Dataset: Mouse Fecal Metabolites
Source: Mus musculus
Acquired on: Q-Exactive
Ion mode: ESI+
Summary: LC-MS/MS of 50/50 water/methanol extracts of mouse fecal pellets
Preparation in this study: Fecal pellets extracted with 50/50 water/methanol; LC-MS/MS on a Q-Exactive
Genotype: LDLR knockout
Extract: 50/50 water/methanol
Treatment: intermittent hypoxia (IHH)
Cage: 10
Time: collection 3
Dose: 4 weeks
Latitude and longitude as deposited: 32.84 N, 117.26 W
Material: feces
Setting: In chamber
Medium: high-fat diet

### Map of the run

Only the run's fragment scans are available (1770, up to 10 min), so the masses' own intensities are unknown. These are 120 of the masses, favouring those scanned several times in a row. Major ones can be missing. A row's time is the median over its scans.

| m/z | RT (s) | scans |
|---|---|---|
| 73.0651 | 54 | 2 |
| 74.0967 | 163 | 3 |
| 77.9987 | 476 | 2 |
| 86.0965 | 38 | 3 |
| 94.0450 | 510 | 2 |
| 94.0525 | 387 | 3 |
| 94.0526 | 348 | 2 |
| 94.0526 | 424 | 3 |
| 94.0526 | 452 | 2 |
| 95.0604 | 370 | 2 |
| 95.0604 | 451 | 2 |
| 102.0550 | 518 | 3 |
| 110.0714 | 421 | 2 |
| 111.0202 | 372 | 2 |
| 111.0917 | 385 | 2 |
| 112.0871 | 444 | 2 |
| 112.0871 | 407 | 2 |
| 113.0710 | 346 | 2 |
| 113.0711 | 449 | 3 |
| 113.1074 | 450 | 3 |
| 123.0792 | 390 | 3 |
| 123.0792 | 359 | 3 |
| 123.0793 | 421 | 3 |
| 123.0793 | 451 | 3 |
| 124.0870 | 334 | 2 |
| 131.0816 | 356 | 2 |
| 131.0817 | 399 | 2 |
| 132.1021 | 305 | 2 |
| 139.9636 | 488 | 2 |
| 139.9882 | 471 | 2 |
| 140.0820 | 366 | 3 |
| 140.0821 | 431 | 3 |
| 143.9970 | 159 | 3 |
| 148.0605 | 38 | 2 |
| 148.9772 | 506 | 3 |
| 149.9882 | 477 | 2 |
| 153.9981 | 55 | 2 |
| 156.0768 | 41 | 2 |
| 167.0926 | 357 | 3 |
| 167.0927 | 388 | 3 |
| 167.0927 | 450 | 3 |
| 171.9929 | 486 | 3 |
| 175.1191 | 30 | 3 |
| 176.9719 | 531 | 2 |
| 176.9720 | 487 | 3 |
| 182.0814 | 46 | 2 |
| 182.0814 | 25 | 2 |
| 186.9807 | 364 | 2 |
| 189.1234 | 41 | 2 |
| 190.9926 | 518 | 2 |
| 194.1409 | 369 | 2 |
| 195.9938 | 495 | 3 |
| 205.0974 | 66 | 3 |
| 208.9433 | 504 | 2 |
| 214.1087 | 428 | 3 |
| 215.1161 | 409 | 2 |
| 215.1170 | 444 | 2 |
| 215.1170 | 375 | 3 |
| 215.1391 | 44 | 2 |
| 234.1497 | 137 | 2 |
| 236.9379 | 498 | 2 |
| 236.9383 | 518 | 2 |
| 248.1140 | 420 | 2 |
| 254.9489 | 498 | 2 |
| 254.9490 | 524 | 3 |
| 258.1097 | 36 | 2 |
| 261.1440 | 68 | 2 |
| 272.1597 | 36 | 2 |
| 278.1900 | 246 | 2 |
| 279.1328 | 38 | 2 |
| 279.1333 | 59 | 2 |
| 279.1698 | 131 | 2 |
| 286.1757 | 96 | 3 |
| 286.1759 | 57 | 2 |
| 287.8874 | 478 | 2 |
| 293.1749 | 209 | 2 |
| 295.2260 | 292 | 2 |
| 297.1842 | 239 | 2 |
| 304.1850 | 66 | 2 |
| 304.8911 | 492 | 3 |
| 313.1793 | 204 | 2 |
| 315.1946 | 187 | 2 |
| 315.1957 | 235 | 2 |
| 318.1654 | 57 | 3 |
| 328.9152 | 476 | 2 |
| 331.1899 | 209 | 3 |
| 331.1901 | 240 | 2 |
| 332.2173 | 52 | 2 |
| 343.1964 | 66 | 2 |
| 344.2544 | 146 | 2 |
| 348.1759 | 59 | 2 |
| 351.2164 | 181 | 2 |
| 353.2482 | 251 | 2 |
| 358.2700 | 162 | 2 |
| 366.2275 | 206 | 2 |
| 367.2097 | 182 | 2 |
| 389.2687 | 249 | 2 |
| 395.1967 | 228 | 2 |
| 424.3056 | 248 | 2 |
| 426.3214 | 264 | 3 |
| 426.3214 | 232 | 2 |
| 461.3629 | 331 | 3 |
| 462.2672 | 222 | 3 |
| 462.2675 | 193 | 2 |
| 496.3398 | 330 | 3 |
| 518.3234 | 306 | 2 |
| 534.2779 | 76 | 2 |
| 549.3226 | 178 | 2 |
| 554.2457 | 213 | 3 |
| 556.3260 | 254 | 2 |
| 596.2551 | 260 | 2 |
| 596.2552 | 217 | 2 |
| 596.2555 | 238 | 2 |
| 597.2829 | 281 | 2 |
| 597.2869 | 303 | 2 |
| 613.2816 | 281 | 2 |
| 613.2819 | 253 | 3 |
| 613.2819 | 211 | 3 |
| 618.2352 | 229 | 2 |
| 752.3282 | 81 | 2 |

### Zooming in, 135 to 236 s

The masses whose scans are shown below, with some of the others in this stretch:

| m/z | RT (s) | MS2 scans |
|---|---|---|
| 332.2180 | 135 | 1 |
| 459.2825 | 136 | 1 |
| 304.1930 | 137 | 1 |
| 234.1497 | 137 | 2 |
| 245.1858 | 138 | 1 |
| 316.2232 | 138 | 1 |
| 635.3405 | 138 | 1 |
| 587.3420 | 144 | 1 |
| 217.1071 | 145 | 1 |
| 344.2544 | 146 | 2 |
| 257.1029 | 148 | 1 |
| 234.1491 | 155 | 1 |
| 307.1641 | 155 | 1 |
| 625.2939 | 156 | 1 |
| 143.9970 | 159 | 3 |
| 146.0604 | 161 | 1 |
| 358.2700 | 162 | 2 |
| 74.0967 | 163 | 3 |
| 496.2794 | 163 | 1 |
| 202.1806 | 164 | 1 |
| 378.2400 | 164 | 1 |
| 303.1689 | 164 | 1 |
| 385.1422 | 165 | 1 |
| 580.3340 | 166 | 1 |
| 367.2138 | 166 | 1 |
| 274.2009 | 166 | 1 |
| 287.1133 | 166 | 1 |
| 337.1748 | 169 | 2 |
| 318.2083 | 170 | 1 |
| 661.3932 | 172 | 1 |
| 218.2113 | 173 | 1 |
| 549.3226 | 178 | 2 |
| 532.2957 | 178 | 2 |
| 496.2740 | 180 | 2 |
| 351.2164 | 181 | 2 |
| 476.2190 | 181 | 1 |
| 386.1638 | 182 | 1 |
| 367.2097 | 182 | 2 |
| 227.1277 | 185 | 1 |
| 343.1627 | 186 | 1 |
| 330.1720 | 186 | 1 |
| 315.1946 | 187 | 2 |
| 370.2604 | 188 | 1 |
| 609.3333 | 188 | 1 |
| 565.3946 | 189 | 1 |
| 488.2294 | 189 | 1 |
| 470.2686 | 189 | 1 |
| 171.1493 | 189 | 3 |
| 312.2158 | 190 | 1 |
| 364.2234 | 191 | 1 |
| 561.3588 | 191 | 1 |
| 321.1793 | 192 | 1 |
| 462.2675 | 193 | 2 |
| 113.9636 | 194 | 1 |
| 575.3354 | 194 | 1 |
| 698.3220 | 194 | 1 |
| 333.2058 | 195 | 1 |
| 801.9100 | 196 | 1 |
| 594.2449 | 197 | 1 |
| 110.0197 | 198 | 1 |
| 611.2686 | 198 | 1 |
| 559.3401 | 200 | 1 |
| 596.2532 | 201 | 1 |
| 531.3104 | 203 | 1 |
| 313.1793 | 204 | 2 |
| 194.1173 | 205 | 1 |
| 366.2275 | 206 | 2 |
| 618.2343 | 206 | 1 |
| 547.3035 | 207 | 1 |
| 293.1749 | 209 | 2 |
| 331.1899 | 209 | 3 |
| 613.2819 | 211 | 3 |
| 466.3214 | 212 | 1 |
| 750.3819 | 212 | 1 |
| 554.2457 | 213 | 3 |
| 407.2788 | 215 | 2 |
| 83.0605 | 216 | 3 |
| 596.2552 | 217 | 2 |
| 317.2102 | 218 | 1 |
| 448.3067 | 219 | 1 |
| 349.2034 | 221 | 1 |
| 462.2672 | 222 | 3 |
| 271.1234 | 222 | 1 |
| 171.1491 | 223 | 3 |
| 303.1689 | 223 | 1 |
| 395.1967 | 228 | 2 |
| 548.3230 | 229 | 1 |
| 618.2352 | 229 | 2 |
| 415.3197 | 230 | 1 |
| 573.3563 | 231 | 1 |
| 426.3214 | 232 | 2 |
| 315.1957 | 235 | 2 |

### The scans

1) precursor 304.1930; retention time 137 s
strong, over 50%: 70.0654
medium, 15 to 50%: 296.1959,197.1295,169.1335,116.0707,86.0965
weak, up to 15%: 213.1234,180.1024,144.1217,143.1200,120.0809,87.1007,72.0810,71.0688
Low-mass fragments fit 120.0809 C8H10N+, 116.0707 C5H10NO2+, 86.0965 C5H12N+, 72.0810 C4H10N+, 70.0654 C4H8N+. No formula scored well. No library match.

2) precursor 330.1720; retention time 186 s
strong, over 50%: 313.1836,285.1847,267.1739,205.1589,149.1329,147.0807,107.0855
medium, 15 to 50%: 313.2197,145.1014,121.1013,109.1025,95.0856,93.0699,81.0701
Best ion formula, uncertain: C16H28NO4S+. This scan alone may not settle the call. Confidence 0.77.
Assigned peaks:
  205.1589 C14H21O+
  149.1329 C11H17+
  147.0807 C10H11O+
  145.1014 C11H13+
  121.1013 C9H13+
  107.0855 C8H11+
  95.0856 C7H11+
  93.0699 C7H9+
  81.0701 C6H9+

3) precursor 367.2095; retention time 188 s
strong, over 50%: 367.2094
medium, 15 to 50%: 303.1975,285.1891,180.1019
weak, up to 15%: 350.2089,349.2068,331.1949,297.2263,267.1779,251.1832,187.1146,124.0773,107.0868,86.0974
Low-mass fragments fit 86.0974 C5H12N+. No formula scored well. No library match.

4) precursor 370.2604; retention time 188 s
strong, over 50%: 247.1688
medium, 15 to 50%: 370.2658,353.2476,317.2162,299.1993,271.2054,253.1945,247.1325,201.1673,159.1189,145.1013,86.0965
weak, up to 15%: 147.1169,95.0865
Best ion formula, uncertain: C20H36NO5+. This scan alone may not settle the call. Some main peaks are unassigned, so the spectrum may be mixed.

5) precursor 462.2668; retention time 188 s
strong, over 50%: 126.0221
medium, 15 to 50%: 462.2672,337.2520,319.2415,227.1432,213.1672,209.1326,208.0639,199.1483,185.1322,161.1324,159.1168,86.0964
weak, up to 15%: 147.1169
Best ion formula, uncertain: C26H40NO4S+. Confidence 0.64.
Assigned peaks:
  462.2672 precursor
  337.2520 C24H33O+
  319.2415 C24H31+
  227.1432 C16H19O+
  213.1672 C13H25S+
  209.1326 C16H17+
  208.0639 C7H14NO4S+
  199.1483 C15H19+
  185.1322 C14H17+
  161.1324 C12H17+
  159.1168 C12H15+
  147.1169 C11H15+
  126.0221 C2H8NO3S+
  86.0964 C5H12N+

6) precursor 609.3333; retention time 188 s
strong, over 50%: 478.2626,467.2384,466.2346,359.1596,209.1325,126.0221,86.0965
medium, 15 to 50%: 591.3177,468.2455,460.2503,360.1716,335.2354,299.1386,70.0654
Low-mass fragments fit 86.0965 C5H12N+, 70.0654 C4H8N+. No formula scored well. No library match.

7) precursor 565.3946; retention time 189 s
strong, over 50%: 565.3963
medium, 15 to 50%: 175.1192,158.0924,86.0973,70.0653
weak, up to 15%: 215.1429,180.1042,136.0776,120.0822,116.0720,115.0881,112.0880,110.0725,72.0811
[M+H]+ of C30H52N4O6; a weak lead is Arg-CA, CC(CCC(=O)NC(CCCNC(=N)N)C(=O)O)C1CCC2C3C(O)CC4CC(O)CCC4(C)C3CC(O)C12C or something close to it. Confidence 0.63. Class: Steroids and steroid derivatives.
Assigned peaks:
  565.3963 precursor
  215.1429 C15H19O+
  175.1192 C6H15N4O2+
  158.0924 C6H12N3O2+
  86.0973 C5H12N+
  72.0811 C4H10N+
  70.0653 C4H8N+

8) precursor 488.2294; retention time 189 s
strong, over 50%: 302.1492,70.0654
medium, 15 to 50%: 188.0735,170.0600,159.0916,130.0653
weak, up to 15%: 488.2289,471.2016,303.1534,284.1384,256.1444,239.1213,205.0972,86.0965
[M+H]+ of C27H29N5O4; probably NC(Cc1c[nH]c2ccccc12)C(=O)N1CCCC1C(=O)NC(Cc1c[nH]c2ccccc12)C(=O)O or a near isomer. Confidence 0.73.
Assigned peaks:
  488.2289 precursor
  471.2016 C27H27N4O4+
  302.1492 C16H20N3O3+
  284.1384 C16H18N3O2+
  256.1444 C15H18N3O+
  205.0972 C11H13N2O2+
  170.0600 C11H8NO+
  159.0916 C10H11N2+
  130.0653 C9H8N+
  86.0965 C5H12N+
  70.0654 C4H8N+

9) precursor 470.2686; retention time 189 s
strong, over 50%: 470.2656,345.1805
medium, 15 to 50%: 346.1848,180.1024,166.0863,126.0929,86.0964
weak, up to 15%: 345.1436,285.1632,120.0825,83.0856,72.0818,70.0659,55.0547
Low-mass fragments fit 86.0964 C5H12N+, 83.0856 C6H11+, 72.0818 C4H10N+, 70.0659 C4H8N+, 55.0547 C4H7+. No formula scored well. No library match.

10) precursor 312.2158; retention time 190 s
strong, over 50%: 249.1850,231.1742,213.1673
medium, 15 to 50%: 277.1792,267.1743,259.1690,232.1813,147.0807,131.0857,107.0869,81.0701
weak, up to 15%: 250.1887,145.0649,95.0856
C17H30NO4+; most likely C17H26O4 as [M+NH4]+. No structure assigned. Confidence 0.79.
Assigned peaks:
  277.1792 C17H25O3+
  259.1690 C17H23O2+
  249.1850 C16H25O2+
  232.1813 C16H24O+•
  231.1742 C16H23O+
  147.0807 C10H11O+
  145.0649 C10H9O+
  131.0857 C10H11+
  95.0856 C7H11+
  81.0701 C6H9+

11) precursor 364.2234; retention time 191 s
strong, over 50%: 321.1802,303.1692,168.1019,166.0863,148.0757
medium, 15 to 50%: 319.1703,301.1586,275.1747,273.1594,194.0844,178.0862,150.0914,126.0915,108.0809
Best ion formula, uncertain: C19H30N3O4+. This scan alone may not settle the call. Confidence 0.81.
Assigned peaks:
  321.1802 C17H25N2O4+
  303.1692 C17H23N2O3+
  275.1747 C16H23N2O2+
  273.1594 C16H21N2O2+
  194.0844 C13H10N2+•
  178.0862 C10H12NO2+
  168.1019 C9H14NO2+
  166.0863 C9H12NO2+
  150.0914 C9H12NO+
  148.0757 C9H10NO+
  126.0915 C7H12NO+
  108.0809 C7H10N+

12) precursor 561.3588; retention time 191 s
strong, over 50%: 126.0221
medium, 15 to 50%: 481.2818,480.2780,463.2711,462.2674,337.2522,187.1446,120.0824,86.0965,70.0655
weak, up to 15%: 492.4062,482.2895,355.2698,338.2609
Best ion formula, uncertain: C28H53N2O7S+. Confidence 0.68.
Assigned peaks:
  480.2780 C26H42NO5S+
  463.2711 C23H43O7S+
  462.2674 C26H40NO4S+
  337.2522 C16H37N2O3S+
  187.1446 C9H19N2O2+
  126.0221 C2H8NO3S+
  86.0965 C5H12N+
  70.0655 C4H8N+
Possible structures for C28H49NO7S [M+NH4]+ (probability):
  CCC1C(O)C2C3CCC(C(C)CCC(=O)NCCS(=O)(=O)O)C3(C)CC(O)C2C2(C)CCC(O)CC12 (0.10)
  COC1(OC)CCC2(C)C(CC(O)C3C2CCC2(C)C(C(C)CCC(=O)NCCS(=O)(=O)O)CCC32)C1 (in silico) (0.06)
  not listed (0.84)

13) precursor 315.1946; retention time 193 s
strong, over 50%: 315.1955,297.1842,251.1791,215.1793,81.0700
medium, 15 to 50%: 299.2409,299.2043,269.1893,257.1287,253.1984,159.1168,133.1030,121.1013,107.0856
The ion is C20H27O3+. Confidence 1.00.
Assigned peaks:
  315.1955 precursor
  297.1842 C20H25O2+
  269.1893 C19H25O+
  251.1791 C19H23+
  215.1793 C16H23+
  159.1168 C12H15+
  121.1013 C9H13+
  107.0856 C8H11+
  81.0700 C6H9+

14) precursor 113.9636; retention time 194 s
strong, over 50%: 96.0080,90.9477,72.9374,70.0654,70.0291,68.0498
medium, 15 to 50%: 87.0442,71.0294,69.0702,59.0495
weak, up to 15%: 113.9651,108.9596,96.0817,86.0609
Likely iron adduct ion: FeC2H4NO+. Confidence 0.97.

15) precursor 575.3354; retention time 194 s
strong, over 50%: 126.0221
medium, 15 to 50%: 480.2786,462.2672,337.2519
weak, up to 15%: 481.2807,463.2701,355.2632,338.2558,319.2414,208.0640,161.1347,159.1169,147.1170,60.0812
Best ion formula, uncertain: C34H48NaO6+. This ion alone may not settle the call. Some main peaks are unassigned, so the spectrum may be mixed.

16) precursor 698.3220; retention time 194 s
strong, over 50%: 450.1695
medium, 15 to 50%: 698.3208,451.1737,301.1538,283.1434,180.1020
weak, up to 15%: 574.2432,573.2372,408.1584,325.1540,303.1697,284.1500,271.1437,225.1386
C35H48N5O8S+; most likely C35H47N5O8S as [M+H]+. No structure assigned. Confidence 0.85. Class: Tetrapyrroles and derivatives.
Assigned peaks:
  698.3208 precursor
  573.2372 C28H37N4O7S+
  450.1695 C21H28N3O6S+
  303.1697 C17H23N2O3+
  180.1020 C10H14NO2+

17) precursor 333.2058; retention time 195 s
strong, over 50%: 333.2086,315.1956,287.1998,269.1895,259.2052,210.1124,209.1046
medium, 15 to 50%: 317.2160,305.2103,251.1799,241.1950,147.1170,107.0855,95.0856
The ion is C20H29O4+. Confidence 1.00.
Assigned peaks:
  333.2086 precursor
  315.1956 C20H27O3+
  305.2103 C19H29O3+
  287.1998 C19H27O2+
  269.1895 C19H25O+
  259.2052 C18H27O+
  251.1799 C19H23+
  241.1950 C18H25+
  147.1170 C11H15+
  107.0855 C8H11+
  95.0856 C7H11+
Possible structures for C20H28O4 [M+H]+ (probability):
  CC(C)(O)c1ccc2c(c1)C(O)CC1C(C)(C(=O)O)CCCC21C (0.10)
  not listed (0.90)

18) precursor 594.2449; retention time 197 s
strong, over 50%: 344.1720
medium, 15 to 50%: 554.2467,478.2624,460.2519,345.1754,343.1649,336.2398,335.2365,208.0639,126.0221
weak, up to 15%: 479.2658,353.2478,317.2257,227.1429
The ion is C26H44NO10S2+. Confidence 1.00.
Assigned peaks:
  353.2478 C24H33O2+
  335.2365 C24H31O+
  317.2257 C24H29+
  227.1429 C16H19O+
  208.0639 C7H14NO4S+
  126.0221 C2H8NO3S+

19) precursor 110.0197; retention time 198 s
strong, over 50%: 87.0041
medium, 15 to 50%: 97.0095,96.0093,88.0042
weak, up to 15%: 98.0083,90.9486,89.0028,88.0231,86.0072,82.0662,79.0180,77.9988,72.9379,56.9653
Likely inorganic or metal-containing ion. Confidence 0.91.

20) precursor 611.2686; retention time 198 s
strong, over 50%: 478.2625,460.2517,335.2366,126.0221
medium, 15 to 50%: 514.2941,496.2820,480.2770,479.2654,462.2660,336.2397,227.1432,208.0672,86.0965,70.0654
C26H47N2O10S2+; most likely C26H43NO10S2 as [M+NH4]+. No structure assigned. Confidence 0.79.
Assigned peaks:
  460.2517 C22H38NO9+
  227.1432 C16H19O+
  208.0672 C10H12N2OS+•
  126.0221 C2H8NO3S+
  86.0965 C5H12N+
  70.0654 C4H8N+

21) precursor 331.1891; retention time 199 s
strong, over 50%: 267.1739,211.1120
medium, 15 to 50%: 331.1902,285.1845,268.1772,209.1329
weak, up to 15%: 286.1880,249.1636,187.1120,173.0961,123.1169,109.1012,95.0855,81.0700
The ion is C20H27O4+. Confidence 1.00.
Assigned peaks:
  331.1902 precursor
  285.1845 C19H25O2+
  267.1739 C19H23O+
  249.1636 C19H21+
  211.1120 C15H15O+
  209.1329 C16H17+
  187.1120 C13H15O+
  173.0961 C12H13O+
  123.1169 C9H15+
  109.1012 C8H13+
  95.0855 C7H11+
  81.0700 C6H9+

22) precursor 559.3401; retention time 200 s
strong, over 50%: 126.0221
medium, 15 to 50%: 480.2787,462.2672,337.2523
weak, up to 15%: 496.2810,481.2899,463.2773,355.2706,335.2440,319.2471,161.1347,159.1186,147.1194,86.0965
Best ion formula, uncertain: C28H51N2O7S+. Confidence 0.59.
Assigned peaks:
  481.2899 C25H41N2O7+
  480.2787 C26H42NO5S+
  463.2773 C25H39N2O6+
  462.2672 C26H40NO4S+
  337.2523 C16H37N2O3S+
  335.2440 C17H35O6+
  147.1194 C8H19S+
  126.0221 C2H8NO3S+
  86.0965 C5H12N+
Possible structures for C28H47NO7S [M+NH4]+ (probability):
  CC(CCC(=O)NCCS(=O)(=O)O)C1CCC2C3C(=O)CC4CC(OCCO)CCC4(C)C3CCC12C (in silico) (0.11)
  not listed (0.89)

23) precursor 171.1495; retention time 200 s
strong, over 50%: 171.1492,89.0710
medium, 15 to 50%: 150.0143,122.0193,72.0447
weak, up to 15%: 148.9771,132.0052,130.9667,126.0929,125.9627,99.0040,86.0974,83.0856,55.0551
[M+H]+ of C9H18N2O; best candidate, uncertain: 3-Cyclohexyl-1,1-dimethylurea, CN(C)C(=O)NC1CCCCC1. Confidence 0.63.
Assigned peaks:
  171.1492 precursor
  89.0710 C3H9N2O+
  86.0974 C5H12N+
  83.0856 C6H11+
  72.0447 C3H6NO+
  55.0551 C4H7+
Possible structures for C9H18N2O [M+H]+ (probability):
  3-Cyclohexyl-1,1-dimethylurea, CN(C)C(=O)NC1CCCCC1 (0.63)
  not listed (0.37)

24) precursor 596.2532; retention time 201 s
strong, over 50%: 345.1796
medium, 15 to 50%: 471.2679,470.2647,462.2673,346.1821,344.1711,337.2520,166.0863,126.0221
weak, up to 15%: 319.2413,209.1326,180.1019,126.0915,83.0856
[M+H]+ of C26H45NO10S2; a weak lead is 3-Sulfocholyltaurine, CC(CCC(=O)NCCS(=O)(=O)O)C1CCC2C3C(O)CC4CC(OS(=O)(=O)O)CCC4(C)C3CC(O)C12C or something close to it. Confidence 0.51. Class: Steroids and steroid derivatives.
Assigned peaks:
  462.2673 C22H40NO9+
  337.2520 C24H33O+
  319.2413 C24H31+
  209.1326 C16H17+
  180.1019 C10H14NO2+
  166.0863 C9H12NO2+
  126.0915 C7H12NO+
  126.0221 C2H8NO3S+
  83.0856 C6H11+
Possible structures for C26H45NO10S2 [M+H]+ (probability):
  3-Sulfocholyltaurine, CC(CCC(=O)NCCS(=O)(=O)O)C1CCC2C3C(O)CC4CC(OS(=O)(=O)O)CCC4(C)C3CC(O)C12C (0.14)
  CC(CCC(=O)NCCS(=O)(=O)O)C1CCC2C3C(OS(=O)(=O)O)CC4CC(O)CCC4(C)C3CC(O)C12C (0.06)
  CC(CCC(=O)NCCS(=O)(=O)O)C1CCC2C3C(OS(=O)(=O)O)C(O)C4CC(O)CCC4(C)C3CCC12C (0.03)
  not listed (0.77)

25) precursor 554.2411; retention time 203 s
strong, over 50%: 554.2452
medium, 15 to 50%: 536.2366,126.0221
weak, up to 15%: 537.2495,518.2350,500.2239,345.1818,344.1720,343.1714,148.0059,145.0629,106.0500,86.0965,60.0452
Low-mass fragments fit 106.0500 C3H8NO3+, 86.0965 C5H12N+, 60.0452 C2H6NO+. No formula scored well. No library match.

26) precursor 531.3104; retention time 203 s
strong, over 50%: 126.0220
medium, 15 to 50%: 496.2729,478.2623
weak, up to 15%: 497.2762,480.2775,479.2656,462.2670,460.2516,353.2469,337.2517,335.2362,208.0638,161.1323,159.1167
C26H47N2O7S+; most likely C26H43NO7S as [M+NH4]+. No structure assigned. Confidence 0.92.
Assigned peaks:
  496.2729 C26H42NO6S+
  478.2623 C26H40NO5S+
  460.2516 C26H38NO4S+
  208.0638 C7H14NO4S+
  161.1323 C12H17+
  159.1167 C12H15+
  126.0220 C2H8NO3S+
Possible structures for C26H43NO7S [M+NH4]+ (probability):
  CC(CCC(=O)NCCS(=O)(=O)O)C1CCC2C3C(=O)C(O)C4CC(O)CCC4(C)C3CCC12C (in silico) (0.14)
  7-oxo-taurodeoxycholate, CC(CCC(=O)NCCS(=O)(=O)O)C1CCC2C3C(=O)CC4CC(O)CCC4(C)C3CC(O)C12C (0.14)
  not listed (0.72)

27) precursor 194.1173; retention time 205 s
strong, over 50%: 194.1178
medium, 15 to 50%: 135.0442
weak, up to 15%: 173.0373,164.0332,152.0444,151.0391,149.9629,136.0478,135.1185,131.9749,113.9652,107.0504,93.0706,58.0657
C11H16NO2+; most likely C11H15NO2 as [M+H]+. No structure assigned. Confidence 0.84.
Assigned peaks:
  194.1178 precursor
  135.0442 C8H7O2+
  93.0706 C7H9+
  58.0657 C3H8N+

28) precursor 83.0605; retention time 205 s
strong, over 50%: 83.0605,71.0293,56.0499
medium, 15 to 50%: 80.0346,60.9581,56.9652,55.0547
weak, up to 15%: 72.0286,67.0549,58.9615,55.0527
The ion is C4H7N2+. This scan alone may not settle the call. Some main peaks are unassigned, so the spectrum may be mixed.

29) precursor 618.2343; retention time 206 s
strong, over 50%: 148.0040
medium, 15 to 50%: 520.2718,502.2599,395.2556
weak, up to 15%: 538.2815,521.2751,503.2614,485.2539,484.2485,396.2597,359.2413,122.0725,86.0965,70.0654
Appears at about the same time as scan 24, and together they fit one molecule, C26H45NO10S2, as [M+H]+ there and [M+Na]+ here. [M+Na]+ of C26H45NO10S2; a weak lead is 3-Sulfocholyltaurine, CC(CCC(=O)NCCS(=O)(=O)O)C1CCC2C3C(O)CC4CC(OS(=O)(=O)O)CCC4(C)C3CC(O)C12C or something close to it. Confidence 0.52.
Assigned peaks:
  538.2815 C26H45NNaO7S+
  520.2718 C26H43NNaO6S+
  86.0965 C5H12N+
  70.0654 C4H8N+
Possible structures for C26H45NO10S2 [M+Na]+ (probability):
  3-Sulfocholyltaurine, CC(CCC(=O)NCCS(=O)(=O)O)C1CCC2C3C(O)CC4CC(OS(=O)(=O)O)CCC4(C)C3CC(O)C12C (0.14)
  CC(CCC(=O)NCCS(=O)(=O)O)C1CCC2C3C(OS(=O)(=O)O)CC4CC(O)CCC4(C)C3CC(O)C12C (0.09)
  CC(CCC(=O)NCCS(=O)(=O)O)C1CCC2C3C(OS(=O)(=O)O)C(O)C4CC(O)CCC4(C)C3CCC12C (0.07)
  not listed (0.70)

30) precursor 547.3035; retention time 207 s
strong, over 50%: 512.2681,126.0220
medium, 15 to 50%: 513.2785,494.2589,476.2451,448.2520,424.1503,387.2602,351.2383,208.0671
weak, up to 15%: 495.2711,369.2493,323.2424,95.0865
Best ion formula, uncertain: C26H47N2O8S+. Confidence 0.69.
Assigned peaks:
  513.2785 C26H43NO7S+•
  512.2681 C26H42NO7S+
  495.2711 C22H43N2O8S+
  494.2589 C26H40NO6S+
  476.2451 C26H38NO5S+
  448.2520 C25H38NO4S+
  369.2493 C17H37O8+
  351.2383 C17H35O7+
  208.0671 C10H12N2OS+•
  126.0220 C2H8NO3S+
  95.0865 C7H11+

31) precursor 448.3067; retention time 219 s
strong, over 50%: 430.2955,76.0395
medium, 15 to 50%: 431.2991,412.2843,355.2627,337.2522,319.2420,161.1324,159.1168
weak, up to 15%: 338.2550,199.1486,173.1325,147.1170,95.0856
The ion is C26H42NO5+. This ion alone may not settle the call. Confidence 0.93.
Assigned peaks:
  430.2955 C26H40NO4+
  412.2843 C26H38NO3+
  355.2627 C24H35O2+
  337.2522 C24H33O+
  319.2420 C24H31+
  199.1486 C15H19+
  173.1325 C13H17+
  161.1324 C12H17+
  159.1168 C12H15+
  147.1170 C11H15+
  95.0856 C7H11+
  76.0395 C2H6NO2+

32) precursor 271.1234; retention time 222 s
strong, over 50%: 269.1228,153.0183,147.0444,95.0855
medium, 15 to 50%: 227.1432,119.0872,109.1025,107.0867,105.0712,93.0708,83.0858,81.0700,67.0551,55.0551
Low-mass fragments fit 107.0867 C8H11+, 93.0708 C7H9+, 81.0700 C6H9+, 67.0551 C5H7+, 55.0551 C4H7+. No formula scored well. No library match.

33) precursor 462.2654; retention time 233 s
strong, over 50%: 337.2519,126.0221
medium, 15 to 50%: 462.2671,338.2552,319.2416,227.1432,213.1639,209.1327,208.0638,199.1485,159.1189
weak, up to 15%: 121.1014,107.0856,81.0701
Best ion formula, uncertain: C26H40NO4S+. May be an in-source fragment. Confidence 0.64.
Assigned peaks:
  462.2671 precursor
  337.2519 C24H33O+
  319.2416 C24H31+
  227.1432 C16H19O+
  213.1639 C16H21+
  209.1327 C16H17+
  208.0638 C7H14NO4S+
  199.1485 C15H19+
  126.0221 C2H8NO3S+
  121.1014 C9H13+
  107.0856 C8H11+
  81.0701 C6H9+

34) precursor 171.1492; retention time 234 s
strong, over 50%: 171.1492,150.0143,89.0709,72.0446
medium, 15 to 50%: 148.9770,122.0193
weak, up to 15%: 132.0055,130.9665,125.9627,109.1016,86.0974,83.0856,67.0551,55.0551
[M+H]+ of C9H18N2O; best candidate, uncertain: 3-Cyclohexyl-1,1-dimethylurea, CN(C)C(=O)NC1CCCCC1. Confidence 0.62.
Assigned peaks:
  171.1492 precursor
  109.1016 C8H13+
  89.0709 C3H9N2O+
  86.0974 C5H12N+
  83.0856 C6H11+
  72.0446 C3H6NO+
  67.0551 C5H7+
  55.0551 C4H7+
Possible structures for C9H18N2O [M+H]+ (probability):
  3-Cyclohexyl-1,1-dimethylurea, CN(C)C(=O)NC1CCCCC1 (0.62)
  not listed (0.38)

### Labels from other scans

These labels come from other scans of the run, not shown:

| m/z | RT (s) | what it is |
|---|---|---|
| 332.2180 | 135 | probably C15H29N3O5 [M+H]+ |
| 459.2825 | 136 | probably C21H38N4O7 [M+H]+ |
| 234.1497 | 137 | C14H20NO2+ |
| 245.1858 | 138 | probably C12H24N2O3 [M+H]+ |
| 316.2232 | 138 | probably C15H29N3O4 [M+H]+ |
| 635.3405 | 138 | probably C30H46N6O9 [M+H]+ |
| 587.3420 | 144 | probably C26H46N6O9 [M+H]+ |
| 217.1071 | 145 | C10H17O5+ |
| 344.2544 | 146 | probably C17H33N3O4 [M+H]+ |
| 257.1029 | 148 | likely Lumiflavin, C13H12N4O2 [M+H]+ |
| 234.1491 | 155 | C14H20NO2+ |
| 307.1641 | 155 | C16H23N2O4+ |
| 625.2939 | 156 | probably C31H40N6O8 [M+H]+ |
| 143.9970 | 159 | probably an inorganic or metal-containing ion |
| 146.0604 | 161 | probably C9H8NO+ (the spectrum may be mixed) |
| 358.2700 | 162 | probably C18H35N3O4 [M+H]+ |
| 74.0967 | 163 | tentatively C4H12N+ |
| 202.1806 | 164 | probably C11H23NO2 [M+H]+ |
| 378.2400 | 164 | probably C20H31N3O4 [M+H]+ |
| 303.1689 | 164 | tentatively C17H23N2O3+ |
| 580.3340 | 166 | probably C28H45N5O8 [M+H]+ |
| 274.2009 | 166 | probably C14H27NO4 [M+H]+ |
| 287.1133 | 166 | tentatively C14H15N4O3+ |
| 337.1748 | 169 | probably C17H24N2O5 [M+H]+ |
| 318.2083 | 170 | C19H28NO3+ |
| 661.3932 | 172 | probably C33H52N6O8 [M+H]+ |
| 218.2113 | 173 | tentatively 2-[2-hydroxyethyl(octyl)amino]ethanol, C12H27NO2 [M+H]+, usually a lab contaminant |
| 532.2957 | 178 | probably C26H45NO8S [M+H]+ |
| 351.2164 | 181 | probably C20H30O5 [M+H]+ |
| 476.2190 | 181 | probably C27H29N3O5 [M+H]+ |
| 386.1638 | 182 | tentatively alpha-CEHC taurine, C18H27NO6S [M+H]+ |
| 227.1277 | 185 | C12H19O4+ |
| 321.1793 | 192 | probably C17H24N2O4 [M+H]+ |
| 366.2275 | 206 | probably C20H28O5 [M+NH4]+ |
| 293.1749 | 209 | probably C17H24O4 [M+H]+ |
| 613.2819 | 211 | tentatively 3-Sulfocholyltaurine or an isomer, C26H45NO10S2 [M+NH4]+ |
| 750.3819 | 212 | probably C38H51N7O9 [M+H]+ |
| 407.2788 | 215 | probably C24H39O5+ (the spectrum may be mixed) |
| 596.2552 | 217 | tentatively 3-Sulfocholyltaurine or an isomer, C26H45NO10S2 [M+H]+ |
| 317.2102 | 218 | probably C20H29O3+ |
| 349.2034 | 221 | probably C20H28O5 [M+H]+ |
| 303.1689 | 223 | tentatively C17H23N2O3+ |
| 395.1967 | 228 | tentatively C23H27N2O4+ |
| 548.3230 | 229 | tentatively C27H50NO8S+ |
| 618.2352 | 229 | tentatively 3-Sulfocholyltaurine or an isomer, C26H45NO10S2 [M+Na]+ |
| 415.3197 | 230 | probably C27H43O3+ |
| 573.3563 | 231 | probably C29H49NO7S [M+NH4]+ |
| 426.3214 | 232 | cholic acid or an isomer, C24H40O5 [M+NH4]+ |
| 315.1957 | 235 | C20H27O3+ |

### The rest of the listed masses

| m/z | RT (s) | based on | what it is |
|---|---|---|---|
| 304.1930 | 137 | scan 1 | unknown |
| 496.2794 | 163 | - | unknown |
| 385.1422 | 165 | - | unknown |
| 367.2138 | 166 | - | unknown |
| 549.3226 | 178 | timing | probably [M+NH4]+ of the molecule that gives 532.2957 (C26H45NO8S) |
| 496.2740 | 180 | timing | probably [M+H-2H2O]+ of the molecule that gives 532.2957 (C26H45NO8S) |
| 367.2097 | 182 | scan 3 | unknown |
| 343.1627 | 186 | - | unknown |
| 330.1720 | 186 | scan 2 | tentatively C16H28NO4S+ |
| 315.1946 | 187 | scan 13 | C20H27O3+ |
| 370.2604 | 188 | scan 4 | tentatively C20H36NO5+ (the spectrum may be mixed) |
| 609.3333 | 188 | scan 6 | unknown |
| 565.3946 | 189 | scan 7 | tentatively Arg-CA or an isomer, C30H52N4O6 [M+H]+ |
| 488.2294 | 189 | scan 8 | likely NC(Cc1c[nH]c2ccccc12)C(=O)N1CCCC1C(=O)NC(Cc1c[nH]c2ccccc12)C(=O)O or an isomer, C27H29N5O4 [M+H]+ |
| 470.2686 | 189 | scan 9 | unknown |
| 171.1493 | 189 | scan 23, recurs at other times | tentatively 3-Cyclohexyl-1,1-dimethylurea, C9H18N2O [M+H]+ (perhaps background, or a peak's tail) |
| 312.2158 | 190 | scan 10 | probably C17H26O4 [M+NH4]+ |
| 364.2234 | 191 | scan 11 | tentatively C19H30N3O4+ |
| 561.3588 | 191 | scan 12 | tentatively C28H53N2O7S+ |
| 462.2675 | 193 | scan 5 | tentatively C26H40NO4S+ |
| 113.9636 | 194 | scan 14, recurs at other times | probably an iron adduct ion (perhaps background, or a peak's tail) |
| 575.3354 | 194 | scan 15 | tentatively C34H48NaO6+ (the spectrum may be mixed) |
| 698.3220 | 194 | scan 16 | probably C35H47N5O8S [M+H]+ |
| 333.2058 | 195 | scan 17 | C20H29O4+ |
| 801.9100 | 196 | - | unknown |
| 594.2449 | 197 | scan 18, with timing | probably [M+H]+ of the molecule that gives 611.2686 (C26H43NO10S2) |
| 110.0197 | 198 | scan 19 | probably an inorganic or metal-containing ion |
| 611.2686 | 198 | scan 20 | probably C26H43NO10S2 [M+NH4]+ |
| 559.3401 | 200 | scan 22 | tentatively C28H51N2O7S+ |
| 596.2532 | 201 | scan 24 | tentatively 3-Sulfocholyltaurine or an isomer, C26H45NO10S2 [M+H]+ |
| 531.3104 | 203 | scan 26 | probably C26H43NO7S [M+NH4]+ |
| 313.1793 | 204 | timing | probably [M+H-2H2O]+ of the molecule that gives 366.2275 (C20H28O5) |
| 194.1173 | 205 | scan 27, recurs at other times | probably C11H15NO2 [M+H]+ (perhaps background, or a peak's tail) |
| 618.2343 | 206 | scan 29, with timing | probably [M+Na]+ of the molecule that gives 596.2532 (tentatively 3-Sulfocholyltaurine or an isomer) |
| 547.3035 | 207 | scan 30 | tentatively C26H47N2O8S+ |
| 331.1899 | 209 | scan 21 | C20H27O4+ |
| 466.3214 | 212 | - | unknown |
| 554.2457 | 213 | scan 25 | unknown |
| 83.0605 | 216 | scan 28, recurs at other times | probably C4H7N2+ (the spectrum may be mixed) (perhaps background, or a peak's tail) |
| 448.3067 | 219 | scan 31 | probably C26H42NO5+ |
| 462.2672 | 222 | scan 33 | tentatively C26H40NO4S+ |
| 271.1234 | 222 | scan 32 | unknown |
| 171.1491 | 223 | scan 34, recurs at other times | tentatively 3-Cyclohexyl-1,1-dimethylurea, C9H18N2O [M+H]+ (perhaps background, or a peak's tail) |

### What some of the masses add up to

- At 178 s, 3 masses probably come from one molecule, C26H45NO8S: 532.2957 [M+H]+, 549.3226 [M+NH4]+ and 496.2740 [M+H-2H2O]+.
- At 198 s, 2 masses probably come from one molecule, C26H43NO10S2: 611.2686 [M+NH4]+ and 594.2449 [M+H]+.
- At 201 s, 2 masses probably come from one molecule, tentatively 3-Sulfocholyltaurine or an isomer (C26H45NO10S2): 596.2532 [M+H]+ and 618.2343 [M+Na]+.
- At 206 s, 2 masses probably come from one molecule, C20H28O5: 366.2275 [M+NH4]+ and 313.1793 [M+H-2H2O]+.